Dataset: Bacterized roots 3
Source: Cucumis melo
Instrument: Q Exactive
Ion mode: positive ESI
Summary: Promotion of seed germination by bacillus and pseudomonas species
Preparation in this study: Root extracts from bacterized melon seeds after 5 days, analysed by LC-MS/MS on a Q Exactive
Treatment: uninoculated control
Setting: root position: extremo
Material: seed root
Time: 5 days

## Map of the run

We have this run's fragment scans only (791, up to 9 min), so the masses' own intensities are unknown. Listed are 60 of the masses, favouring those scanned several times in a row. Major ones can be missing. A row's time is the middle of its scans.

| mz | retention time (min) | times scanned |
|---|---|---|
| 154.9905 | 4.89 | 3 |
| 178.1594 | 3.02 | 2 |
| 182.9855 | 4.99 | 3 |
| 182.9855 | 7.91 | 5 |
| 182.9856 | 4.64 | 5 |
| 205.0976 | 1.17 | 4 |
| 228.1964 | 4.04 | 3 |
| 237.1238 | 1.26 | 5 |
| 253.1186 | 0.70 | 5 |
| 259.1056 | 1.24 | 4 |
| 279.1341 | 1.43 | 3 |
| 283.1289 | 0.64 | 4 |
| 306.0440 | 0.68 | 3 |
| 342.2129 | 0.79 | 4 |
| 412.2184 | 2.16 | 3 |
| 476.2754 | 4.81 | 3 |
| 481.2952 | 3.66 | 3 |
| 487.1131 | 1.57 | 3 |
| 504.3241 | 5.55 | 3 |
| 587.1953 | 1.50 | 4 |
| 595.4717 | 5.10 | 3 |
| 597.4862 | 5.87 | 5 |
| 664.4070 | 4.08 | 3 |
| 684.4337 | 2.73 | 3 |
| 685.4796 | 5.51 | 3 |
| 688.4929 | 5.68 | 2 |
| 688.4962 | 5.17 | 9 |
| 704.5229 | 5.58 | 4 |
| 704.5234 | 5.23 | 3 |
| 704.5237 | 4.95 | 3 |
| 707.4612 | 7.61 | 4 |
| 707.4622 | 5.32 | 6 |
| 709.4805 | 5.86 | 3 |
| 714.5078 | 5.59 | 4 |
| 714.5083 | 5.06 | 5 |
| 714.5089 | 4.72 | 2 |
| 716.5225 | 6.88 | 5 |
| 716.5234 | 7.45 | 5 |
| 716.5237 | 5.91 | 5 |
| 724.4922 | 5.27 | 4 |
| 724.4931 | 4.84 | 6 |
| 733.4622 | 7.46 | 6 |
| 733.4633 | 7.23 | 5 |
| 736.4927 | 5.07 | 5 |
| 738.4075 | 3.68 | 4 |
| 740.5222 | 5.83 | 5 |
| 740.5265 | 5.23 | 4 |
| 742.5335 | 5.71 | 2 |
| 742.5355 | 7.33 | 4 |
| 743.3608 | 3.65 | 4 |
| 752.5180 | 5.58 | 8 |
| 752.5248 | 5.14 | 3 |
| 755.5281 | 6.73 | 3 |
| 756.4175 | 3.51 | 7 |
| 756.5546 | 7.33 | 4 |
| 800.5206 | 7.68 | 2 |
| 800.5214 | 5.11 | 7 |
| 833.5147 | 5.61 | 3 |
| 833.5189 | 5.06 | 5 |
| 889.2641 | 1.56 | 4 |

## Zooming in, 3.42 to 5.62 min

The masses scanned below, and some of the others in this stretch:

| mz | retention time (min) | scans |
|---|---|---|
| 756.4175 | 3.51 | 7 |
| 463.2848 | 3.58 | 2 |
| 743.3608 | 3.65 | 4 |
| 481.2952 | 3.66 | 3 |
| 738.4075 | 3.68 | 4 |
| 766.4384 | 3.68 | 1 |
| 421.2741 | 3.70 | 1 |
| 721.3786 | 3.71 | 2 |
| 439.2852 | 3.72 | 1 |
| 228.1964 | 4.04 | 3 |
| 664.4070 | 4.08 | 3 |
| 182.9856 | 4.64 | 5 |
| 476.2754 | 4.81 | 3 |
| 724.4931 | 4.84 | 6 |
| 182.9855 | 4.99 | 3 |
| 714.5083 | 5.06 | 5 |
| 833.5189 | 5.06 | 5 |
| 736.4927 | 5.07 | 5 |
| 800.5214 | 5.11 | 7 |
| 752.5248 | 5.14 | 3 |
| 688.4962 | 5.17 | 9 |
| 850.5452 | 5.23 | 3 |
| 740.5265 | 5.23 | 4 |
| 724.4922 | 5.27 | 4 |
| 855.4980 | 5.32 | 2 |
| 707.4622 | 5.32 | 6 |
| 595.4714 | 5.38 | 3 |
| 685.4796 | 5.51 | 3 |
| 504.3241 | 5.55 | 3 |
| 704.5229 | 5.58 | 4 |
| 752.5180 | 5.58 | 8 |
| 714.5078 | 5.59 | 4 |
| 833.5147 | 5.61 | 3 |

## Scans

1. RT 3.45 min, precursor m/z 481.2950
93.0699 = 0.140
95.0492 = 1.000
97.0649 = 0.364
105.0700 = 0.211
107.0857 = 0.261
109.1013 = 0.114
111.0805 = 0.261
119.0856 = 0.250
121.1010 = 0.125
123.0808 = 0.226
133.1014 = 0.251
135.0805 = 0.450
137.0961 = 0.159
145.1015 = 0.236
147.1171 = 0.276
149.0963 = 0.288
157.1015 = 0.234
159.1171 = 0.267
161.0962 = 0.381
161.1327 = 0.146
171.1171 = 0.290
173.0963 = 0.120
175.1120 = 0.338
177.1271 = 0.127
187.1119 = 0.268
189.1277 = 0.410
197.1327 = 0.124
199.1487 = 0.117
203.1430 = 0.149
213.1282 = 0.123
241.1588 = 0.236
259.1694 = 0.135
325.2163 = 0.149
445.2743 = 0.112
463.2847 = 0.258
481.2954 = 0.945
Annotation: Composition C30H41O5+; not identified further. Estimated probability 1.00.
Assigned peaks: 93.0699 C7H9+ | 95.0492 C6H7O+ | 97.0649 C6H9O+ | 105.0700 C8H9+ | 107.0857 C8H11+ | 109.1013 C8H13+ | 111.0805 C7H11O+ | 119.0856 C9H11+ | 121.1010 C9H13+ | 123.0808 C8H11O+ | 133.1014 C10H13+ | 135.0805 C9H11O+ | 137.0961 C9H13O+ | 145.1015 C11H13+ | 147.1171 C11H15+ | 149.0963 C10H13O+ | 157.1015 C12H13+ | 159.1171 C12H15+ | 161.0962 C11H13O+ | 161.1327 C12H17+ | 171.1171 C13H15+ | 173.0963 C12H13O+ | 175.1120 C12H15O+ | 177.1271 C12H17O+ | 187.1119 C13H15O+ | 189.1277 C13H17O+ | 197.1327 C15H17+ | 199.1487 C15H19+ | 203.1430 C14H19O+ | 213.1282 C15H17O+ | 241.1588 C17H21O+ | 259.1694 C17H23O2+ | 325.2163 C22H29O2+ | 445.2743 C30H37O3+ (loss of 2 H2O) | 463.2847 C30H39O4+ (loss of H2O) | 481.2954 C30H41O5+ precursor

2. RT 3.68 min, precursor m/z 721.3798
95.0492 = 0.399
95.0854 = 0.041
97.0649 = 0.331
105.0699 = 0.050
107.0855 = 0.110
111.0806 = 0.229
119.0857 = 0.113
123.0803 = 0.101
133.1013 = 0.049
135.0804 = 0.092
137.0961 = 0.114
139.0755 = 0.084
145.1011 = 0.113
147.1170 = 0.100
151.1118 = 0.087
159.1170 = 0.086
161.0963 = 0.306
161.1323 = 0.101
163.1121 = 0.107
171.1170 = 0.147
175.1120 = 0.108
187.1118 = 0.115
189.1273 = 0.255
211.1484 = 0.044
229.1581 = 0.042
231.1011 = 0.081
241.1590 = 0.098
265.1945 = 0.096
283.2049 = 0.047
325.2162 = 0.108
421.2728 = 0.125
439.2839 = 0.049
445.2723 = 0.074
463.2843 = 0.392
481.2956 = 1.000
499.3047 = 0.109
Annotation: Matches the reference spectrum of Cucurbitacin B 2-O-beta-D-glucoside. Formula C38H56O13, ion [M+H]+, structure CC(=O)OC(C)(C)C=CC(=O)C(C)(O)C1C(O)CC2(C)C3CC=C4C(CC(OC5OC(CO)C(O)C(O)C5O)C(=O)C4(C)C)C3(C)C(=O)CC12C. Regioisomers cannot be ruled out by MS2.
Assigned peaks: 95.0492 C6H7O+ | 95.0854 C7H11+ | 97.0649 C6H9O+ | 105.0699 C8H9+ | 107.0855 C8H11+ | 111.0806 C7H11O+ | 119.0857 C9H11+ | 123.0803 C8H11O+ | 133.1013 C10H13+ | 135.0804 C9H11O+ | 137.0961 C9H13O+ | 139.0755 C8H11O2+ | 145.1011 C11H13+ | 147.1170 C11H15+ | 151.1118 C10H15O+ | 159.1170 C12H15+ | 161.0963 C11H13O+ | 161.1323 C12H17+ | 163.1121 C11H15O+ | 171.1170 C13H15+ | 175.1120 C12H15O+ | 187.1118 C13H15O+ | 189.1273 C13H17O+ | 229.1581 C16H21O+ | 231.1011 C14H15O3+ | 265.1945 C20H25+ | 283.2049 C20H27O+ | 325.2162 C22H29O2+ | 421.2728 C28H37O3+ | 463.2843 C30H39O4+ | 481.2956 C30H41O5+ | 499.3047 C30H43O6+

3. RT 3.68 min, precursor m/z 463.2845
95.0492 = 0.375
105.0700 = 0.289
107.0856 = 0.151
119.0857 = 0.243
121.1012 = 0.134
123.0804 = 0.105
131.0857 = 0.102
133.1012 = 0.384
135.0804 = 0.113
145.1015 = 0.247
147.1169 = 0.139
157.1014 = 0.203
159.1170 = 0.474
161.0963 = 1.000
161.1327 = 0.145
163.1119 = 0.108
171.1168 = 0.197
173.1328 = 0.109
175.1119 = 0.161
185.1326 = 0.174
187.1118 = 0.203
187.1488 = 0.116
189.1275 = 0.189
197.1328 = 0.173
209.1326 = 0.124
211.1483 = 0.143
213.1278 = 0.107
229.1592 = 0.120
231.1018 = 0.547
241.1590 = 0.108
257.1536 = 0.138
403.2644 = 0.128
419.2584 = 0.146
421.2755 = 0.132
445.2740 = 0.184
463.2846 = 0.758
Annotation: Composition C30H39O4+; not identified further. May be an in-source fragment. Estimated probability 0.90.
Assigned peaks: 95.0492 C6H7O+ | 105.0700 C8H9+ | 107.0856 C8H11+ | 119.0857 C9H11+ | 121.1012 C9H13+ | 123.0804 C8H11O+ | 131.0857 C10H11+ | 133.1012 C10H13+ | 135.0804 C9H11O+ | 145.1015 C11H13+ | 147.1169 C11H15+ | 157.1014 C12H13+ | 159.1170 C12H15+ | 161.0963 C11H13O+ | 161.1327 C12H17+ | 163.1119 C11H15O+ | 171.1168 C13H15+ | 173.1328 C13H17+ | 175.1119 C12H15O+ | 185.1326 C14H17+ | 187.1118 C13H15O+ | 187.1488 C14H19+ | 189.1275 C13H17O+ | 197.1328 C15H17+ | 209.1326 C16H17+ | 211.1483 C16H19+ | 213.1278 C15H17O+ | 229.1592 C16H21O+ | 231.1018 C14H15O3+ | 241.1590 C17H21O+ | 257.1536 C17H21O2+ | 403.2644 C28H35O2+ (loss of C2H4O2) | 419.2584 C28H35O3+ (loss of C2H4O) | 421.2755 C28H37O3+ (loss of C2H2O) | 445.2740 C30H37O3+ (loss of H2O) | 463.2846 C30H39O4+ precursor

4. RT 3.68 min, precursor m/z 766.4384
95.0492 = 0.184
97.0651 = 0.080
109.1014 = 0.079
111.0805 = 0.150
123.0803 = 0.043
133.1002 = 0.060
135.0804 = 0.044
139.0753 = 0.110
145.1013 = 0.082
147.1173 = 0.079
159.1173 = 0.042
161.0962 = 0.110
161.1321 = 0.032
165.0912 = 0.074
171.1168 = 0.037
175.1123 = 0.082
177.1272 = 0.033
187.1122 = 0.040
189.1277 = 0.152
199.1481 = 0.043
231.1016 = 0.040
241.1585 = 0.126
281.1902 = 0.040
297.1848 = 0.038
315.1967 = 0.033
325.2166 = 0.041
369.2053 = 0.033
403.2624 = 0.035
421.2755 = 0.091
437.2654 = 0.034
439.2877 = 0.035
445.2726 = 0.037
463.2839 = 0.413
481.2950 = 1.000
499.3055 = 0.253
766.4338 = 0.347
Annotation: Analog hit: Cucurbitacin B 2-O-beta-D-glucoside | CC(=O)OC(C)(C)C=CC(=O)C(C)(O)C1C(O)CC2(C)C3CC=C4C(CC(OC5OC(CO)C(O)C(O)C5O)C(=O)C4(C)C)C3(C)C(=O)CC12C | [M+NH4]+ | delta +28.0313 | +C2H4. So [M+NH4]+ of C40H60O13. The scaffold is a hypothesis.
Assigned peaks: 95.0492 C6H7O+ | 97.0651 C6H9O+ | 109.1014 C8H13+ | 111.0805 C7H11O+ | 123.0803 C8H11O+ | 135.0804 C9H11O+ | 139.0753 C8H11O2+ | 145.1013 C11H13+ | 147.1173 C11H15+ | 159.1173 C12H15+ | 161.0962 C11H13O+ | 161.1321 C12H17+ | 171.1168 C13H15+ | 175.1123 C12H15O+ | 177.1272 C12H17O+ | 187.1122 C13H15O+ | 189.1277 C13H17O+ | 199.1481 C15H19+ | 231.1016 C14H15O3+ | 241.1585 C17H21O+ | 325.2166 C22H29O2+ | 421.2755 C28H37O3+ | 481.2950 C30H41O5+ | 499.3055 C30H43O6+ | 766.4338 C40H64NO13+ precursor

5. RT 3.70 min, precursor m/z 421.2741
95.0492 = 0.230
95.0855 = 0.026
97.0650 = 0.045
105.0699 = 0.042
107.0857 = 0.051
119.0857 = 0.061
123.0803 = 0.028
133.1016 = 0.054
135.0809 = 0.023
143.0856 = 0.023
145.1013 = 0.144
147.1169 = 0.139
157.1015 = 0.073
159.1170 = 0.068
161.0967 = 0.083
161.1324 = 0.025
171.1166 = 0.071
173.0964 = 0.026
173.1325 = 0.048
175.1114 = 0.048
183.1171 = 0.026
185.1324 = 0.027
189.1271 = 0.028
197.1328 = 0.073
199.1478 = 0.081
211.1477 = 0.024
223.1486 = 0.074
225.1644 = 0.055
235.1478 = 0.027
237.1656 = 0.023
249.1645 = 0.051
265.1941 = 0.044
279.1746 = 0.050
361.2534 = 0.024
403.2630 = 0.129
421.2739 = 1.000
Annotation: Composition C28H37O3+; not identified further. Estimated probability 0.99.
Assigned peaks: 95.0492 C6H7O+ | 95.0855 C7H11+ | 97.0650 C6H9O+ | 105.0699 C8H9+ | 107.0857 C8H11+ | 119.0857 C9H11+ | 123.0803 C8H11O+ | 133.1016 C10H13+ | 135.0809 C9H11O+ | 143.0856 C11H11+ | 145.1013 C11H13+ | 147.1169 C11H15+ | 157.1015 C12H13+ | 159.1170 C12H15+ | 161.0967 C11H13O+ | 161.1324 C12H17+ | 171.1166 C13H15+ | 173.0964 C12H13O+ | 173.1325 C13H17+ | 175.1114 C12H15O+ | 183.1171 C14H15+ | 185.1324 C14H17+ | 189.1271 C13H17O+ | 197.1328 C15H17+ | 199.1478 C15H19+ | 211.1477 C16H19+ | 223.1486 C17H19+ | 225.1644 C17H21+ | 235.1478 C18H19+ | 249.1645 C19H21+ | 279.1746 C20H23O+ | 361.2534 C26H33O+ (loss of C2H4O2) | 403.2630 C28H35O2+ (loss of H2O) | 421.2739 C28H37O3+ precursor

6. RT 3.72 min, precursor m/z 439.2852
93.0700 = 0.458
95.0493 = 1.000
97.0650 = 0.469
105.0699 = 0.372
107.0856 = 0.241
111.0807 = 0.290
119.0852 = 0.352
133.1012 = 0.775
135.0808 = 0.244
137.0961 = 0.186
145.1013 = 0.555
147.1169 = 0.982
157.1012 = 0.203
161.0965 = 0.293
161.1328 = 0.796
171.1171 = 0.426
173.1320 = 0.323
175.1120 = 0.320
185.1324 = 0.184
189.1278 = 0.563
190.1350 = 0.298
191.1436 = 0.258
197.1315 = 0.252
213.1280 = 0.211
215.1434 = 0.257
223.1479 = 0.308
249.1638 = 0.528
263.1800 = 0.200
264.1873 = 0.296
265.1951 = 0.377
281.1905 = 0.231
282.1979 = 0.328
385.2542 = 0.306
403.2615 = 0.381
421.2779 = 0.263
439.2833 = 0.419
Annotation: Composition C28H39O4+; not identified further. Estimated probability 0.98.
Assigned peaks: 93.0700 C7H9+ | 95.0493 C6H7O+ | 97.0650 C6H9O+ | 105.0699 C8H9+ | 107.0856 C8H11+ | 111.0807 C7H11O+ | 119.0852 C9H11+ | 133.1012 C10H13+ | 135.0808 C9H11O+ | 137.0961 C9H13O+ | 145.1013 C11H13+ | 147.1169 C11H15+ | 157.1012 C12H13+ | 161.0965 C11H13O+ | 161.1328 C12H17+ | 171.1171 C13H15+ | 173.1320 C13H17+ | 175.1120 C12H15O+ | 185.1324 C14H17+ | 189.1278 C13H17O+ | 190.1350 C13H18O+• | 191.1436 C13H19O+ | 213.1280 C15H17O+ | 215.1434 C15H19O+ | 223.1479 C17H19+ | 249.1638 C19H21+ | 263.1800 C20H23+ | 264.1873 C20H24+• | 265.1951 C20H25+ | 281.1905 C20H25O+ | 282.1979 C20H26O+• | 385.2542 C28H33O+ (loss of 3 H2O) | 439.2833 C28H39O4+ precursor

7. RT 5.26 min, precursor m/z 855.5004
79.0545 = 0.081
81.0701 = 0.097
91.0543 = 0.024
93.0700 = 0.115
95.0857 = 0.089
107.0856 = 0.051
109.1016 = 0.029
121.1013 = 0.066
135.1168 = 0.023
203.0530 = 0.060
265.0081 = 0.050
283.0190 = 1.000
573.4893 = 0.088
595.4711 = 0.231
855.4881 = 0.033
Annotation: [M+Na]+ of PI 34:3, C43H77O13P. Another ion of the same compound would help confirm this. Estimated probability 0.92.
Assigned peaks: 79.0545 C6H7+ | 81.0701 C6H9+ | 93.0700 C7H9+ | 95.0857 C7H11+ | 107.0856 C8H11+ | 121.1013 C9H13+ | 203.0530 C6H12NaO6+ | 265.0081 C6H11NaO8P+ | 283.0190 C6H13NaO9P+ | 573.4893 C37H65O4+

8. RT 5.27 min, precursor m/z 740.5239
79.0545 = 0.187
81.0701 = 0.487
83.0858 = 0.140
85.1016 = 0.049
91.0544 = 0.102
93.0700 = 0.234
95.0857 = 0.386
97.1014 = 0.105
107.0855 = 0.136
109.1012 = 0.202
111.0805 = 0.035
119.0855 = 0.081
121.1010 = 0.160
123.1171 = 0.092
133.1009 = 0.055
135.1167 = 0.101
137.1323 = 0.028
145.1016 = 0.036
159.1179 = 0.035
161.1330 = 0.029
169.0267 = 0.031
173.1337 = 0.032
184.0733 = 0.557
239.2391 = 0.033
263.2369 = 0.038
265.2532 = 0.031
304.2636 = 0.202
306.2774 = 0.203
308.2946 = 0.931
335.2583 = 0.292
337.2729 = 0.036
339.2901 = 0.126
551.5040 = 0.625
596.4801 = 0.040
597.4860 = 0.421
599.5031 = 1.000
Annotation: Precursor ion composition C41H75NO8P+; no structure assigned.
Assigned peaks: 79.0545 C6H7+ | 81.0701 C6H9+ | 83.0858 C6H11+ | 85.1016 C6H13+ | 91.0544 C7H7+ | 93.0700 C7H9+ | 95.0857 C7H11+ | 97.1014 C7H13+ | 107.0855 C8H11+ | 109.1012 C8H13+ | 119.0855 C9H11+ | 121.1010 C9H13+ | 123.1171 C9H15+ | 133.1009 C10H13+ | 135.1167 C10H15+ | 184.0733 C5H15NO4P+ | 304.2636 C20H34NO+ | 308.2946 C20H38NO+ | 335.2583 C21H35O3+ | 339.2901 C21H39O3+ | 551.5040 C35H67O4+ | 597.4860 C32H70O7P+ | 599.5031 C39H67O4+

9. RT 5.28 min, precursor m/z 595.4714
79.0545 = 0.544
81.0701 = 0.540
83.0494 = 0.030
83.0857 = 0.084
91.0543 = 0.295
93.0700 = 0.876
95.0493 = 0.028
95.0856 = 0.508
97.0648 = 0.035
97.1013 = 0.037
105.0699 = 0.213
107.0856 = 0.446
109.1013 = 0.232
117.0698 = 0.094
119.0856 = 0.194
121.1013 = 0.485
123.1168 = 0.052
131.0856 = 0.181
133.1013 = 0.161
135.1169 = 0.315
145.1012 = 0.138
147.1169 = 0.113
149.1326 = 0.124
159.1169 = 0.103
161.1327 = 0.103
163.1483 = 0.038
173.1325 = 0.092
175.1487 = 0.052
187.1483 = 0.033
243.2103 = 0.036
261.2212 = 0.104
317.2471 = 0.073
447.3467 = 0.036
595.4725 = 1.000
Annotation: Composition C39H63O4+; not identified further. Estimated probability 1.00.
Assigned peaks: 79.0545 C6H7+ | 81.0701 C6H9+ | 83.0857 C6H11+ | 91.0543 C7H7+ | 93.0700 C7H9+ | 95.0856 C7H11+ | 97.0648 C6H9O+ | 97.1013 C7H13+ | 105.0699 C8H9+ | 107.0856 C8H11+ | 109.1013 C8H13+ | 117.0698 C9H9+ | 119.0856 C9H11+ | 121.1013 C9H13+ | 123.1168 C9H15+ | 131.0856 C10H11+ | 133.1013 C10H13+ | 135.1169 C10H15+ | 145.1012 C11H13+ | 147.1169 C11H15+ | 149.1326 C11H17+ | 159.1169 C12H15+ | 161.1327 C12H17+ | 163.1483 C12H19+ | 173.1325 C13H17+ | 175.1487 C13H19+ | 243.2103 C18H27+ | 261.2212 C18H29O+ | 317.2471 C21H33O2+ | 447.3467 C28H47O4+ | 595.4725 C39H63O4+ precursor

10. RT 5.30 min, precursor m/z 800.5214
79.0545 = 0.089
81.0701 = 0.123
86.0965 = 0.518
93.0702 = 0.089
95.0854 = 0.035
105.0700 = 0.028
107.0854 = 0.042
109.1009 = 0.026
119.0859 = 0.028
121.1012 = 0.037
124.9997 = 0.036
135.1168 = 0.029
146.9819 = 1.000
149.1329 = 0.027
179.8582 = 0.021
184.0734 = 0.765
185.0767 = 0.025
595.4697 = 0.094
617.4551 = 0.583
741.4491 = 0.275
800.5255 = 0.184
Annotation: Ion C44H76NNaO8P+, likely [M+Na]+ of C44H76NO8P; structure open. Estimated probability 0.94.
Assigned peaks: 79.0545 C6H7+ | 81.0701 C6H9+ | 86.0965 C5H12N+ | 93.0702 C7H9+ | 107.0854 C8H11+ | 146.9819 C2H5NaO4P+ | 741.4491 C41H67NaO8P+ (loss of C3H9N) | 800.5255 C44H76NNaO8P+ precursor

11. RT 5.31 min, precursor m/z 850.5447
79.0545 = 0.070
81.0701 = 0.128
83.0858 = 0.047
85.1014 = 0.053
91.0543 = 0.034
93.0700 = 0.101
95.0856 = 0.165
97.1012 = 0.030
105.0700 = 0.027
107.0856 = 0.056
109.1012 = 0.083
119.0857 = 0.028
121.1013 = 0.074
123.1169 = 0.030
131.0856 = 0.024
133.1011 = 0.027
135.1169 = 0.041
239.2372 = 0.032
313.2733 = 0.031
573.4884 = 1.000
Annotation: Fragments are those of a phosphatidylinositol. Mass fits PI 34:3, C43H77O13P, as [M+NH4]+.
Assigned peaks: 79.0545 C6H7+ | 81.0701 C6H9+ | 83.0858 C6H11+ | 85.1014 C6H13+ | 93.0700 C7H9+ | 95.0856 C7H11+ | 107.0856 C8H11+ | 109.1012 C8H13+ | 121.1013 C9H13+ | 135.1169 C10H15+ | 573.4884 C37H65O4+

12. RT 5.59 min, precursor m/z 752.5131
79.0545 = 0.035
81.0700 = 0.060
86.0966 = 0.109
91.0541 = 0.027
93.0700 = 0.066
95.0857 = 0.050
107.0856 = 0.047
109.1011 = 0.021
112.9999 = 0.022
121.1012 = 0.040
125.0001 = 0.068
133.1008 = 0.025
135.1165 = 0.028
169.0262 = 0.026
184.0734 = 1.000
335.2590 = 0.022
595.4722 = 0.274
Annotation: Candidate ion formulas, none certain: C42H76NO6P2+, score 0.11. Small ions: 93.0700 C7H9+, 86.0966 C5H12N+, 81.0700 C6H9+.

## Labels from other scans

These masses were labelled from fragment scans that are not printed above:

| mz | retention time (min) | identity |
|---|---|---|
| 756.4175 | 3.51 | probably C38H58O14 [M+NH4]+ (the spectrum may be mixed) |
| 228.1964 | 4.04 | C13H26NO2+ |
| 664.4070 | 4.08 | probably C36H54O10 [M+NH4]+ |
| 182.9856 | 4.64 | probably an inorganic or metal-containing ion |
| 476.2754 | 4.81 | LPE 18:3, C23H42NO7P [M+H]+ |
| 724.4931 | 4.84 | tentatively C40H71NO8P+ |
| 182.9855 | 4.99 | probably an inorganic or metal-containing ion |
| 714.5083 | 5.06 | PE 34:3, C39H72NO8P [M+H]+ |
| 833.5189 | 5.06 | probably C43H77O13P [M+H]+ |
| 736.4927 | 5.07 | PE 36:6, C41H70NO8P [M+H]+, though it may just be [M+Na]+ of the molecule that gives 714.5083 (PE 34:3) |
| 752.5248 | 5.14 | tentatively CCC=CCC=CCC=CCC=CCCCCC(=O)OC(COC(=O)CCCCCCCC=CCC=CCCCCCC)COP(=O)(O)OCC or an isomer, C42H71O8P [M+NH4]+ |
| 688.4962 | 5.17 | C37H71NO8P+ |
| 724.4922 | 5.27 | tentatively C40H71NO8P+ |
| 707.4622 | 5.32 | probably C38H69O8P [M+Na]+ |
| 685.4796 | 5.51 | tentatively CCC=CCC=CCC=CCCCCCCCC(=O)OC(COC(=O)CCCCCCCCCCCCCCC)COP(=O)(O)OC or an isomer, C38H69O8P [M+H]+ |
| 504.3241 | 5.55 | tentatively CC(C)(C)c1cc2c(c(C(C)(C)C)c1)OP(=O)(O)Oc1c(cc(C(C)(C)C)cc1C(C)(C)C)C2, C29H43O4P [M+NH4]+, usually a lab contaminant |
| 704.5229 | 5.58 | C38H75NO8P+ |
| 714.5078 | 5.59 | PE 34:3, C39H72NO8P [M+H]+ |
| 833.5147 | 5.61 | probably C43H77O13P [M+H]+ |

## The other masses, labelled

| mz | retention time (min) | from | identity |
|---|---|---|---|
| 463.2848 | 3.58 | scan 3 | C30H39O4+ |
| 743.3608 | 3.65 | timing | probably [M+Na]+ of the molecule that gives 721.3786 (putatively Cucurbitacin B 2-O-beta-D-glucoside or an isomer) |
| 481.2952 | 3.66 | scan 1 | C30H41O5+ |
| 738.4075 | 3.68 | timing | probably [M+NH4]+ of the molecule that gives 721.3786 (putatively Cucurbitacin B 2-O-beta-D-glucoside or an isomer) |
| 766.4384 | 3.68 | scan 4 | probably C40H60O13 [M+NH4]+ |
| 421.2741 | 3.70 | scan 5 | C28H37O3+ |
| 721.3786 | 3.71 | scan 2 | putatively Cucurbitacin B 2-O-beta-D-glucoside or an isomer, C38H56O13 [M+H]+ |
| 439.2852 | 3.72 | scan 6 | C28H39O4+ |
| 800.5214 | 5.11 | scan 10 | probably C44H76NO8P [M+Na]+ |
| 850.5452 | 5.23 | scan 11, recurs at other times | PI 34:3, C43H77O13P [M+NH4]+ (perhaps background, or a peak's tail) |
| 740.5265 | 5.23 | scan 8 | C41H75NO8P+ |
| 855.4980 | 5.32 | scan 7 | likely PI 34:3, C43H77O13P [M+Na]+ |
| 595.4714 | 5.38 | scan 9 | C39H63O4+ |
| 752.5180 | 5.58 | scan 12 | no label |

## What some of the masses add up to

- At 3.71 min, 3 masses probably come from one molecule, putatively Cucurbitacin B 2-O-beta-D-glucoside or an isomer (C38H56O13): 721.3786 [M+H]+, 743.3608 [M+Na]+ and 738.4075 [M+NH4]+.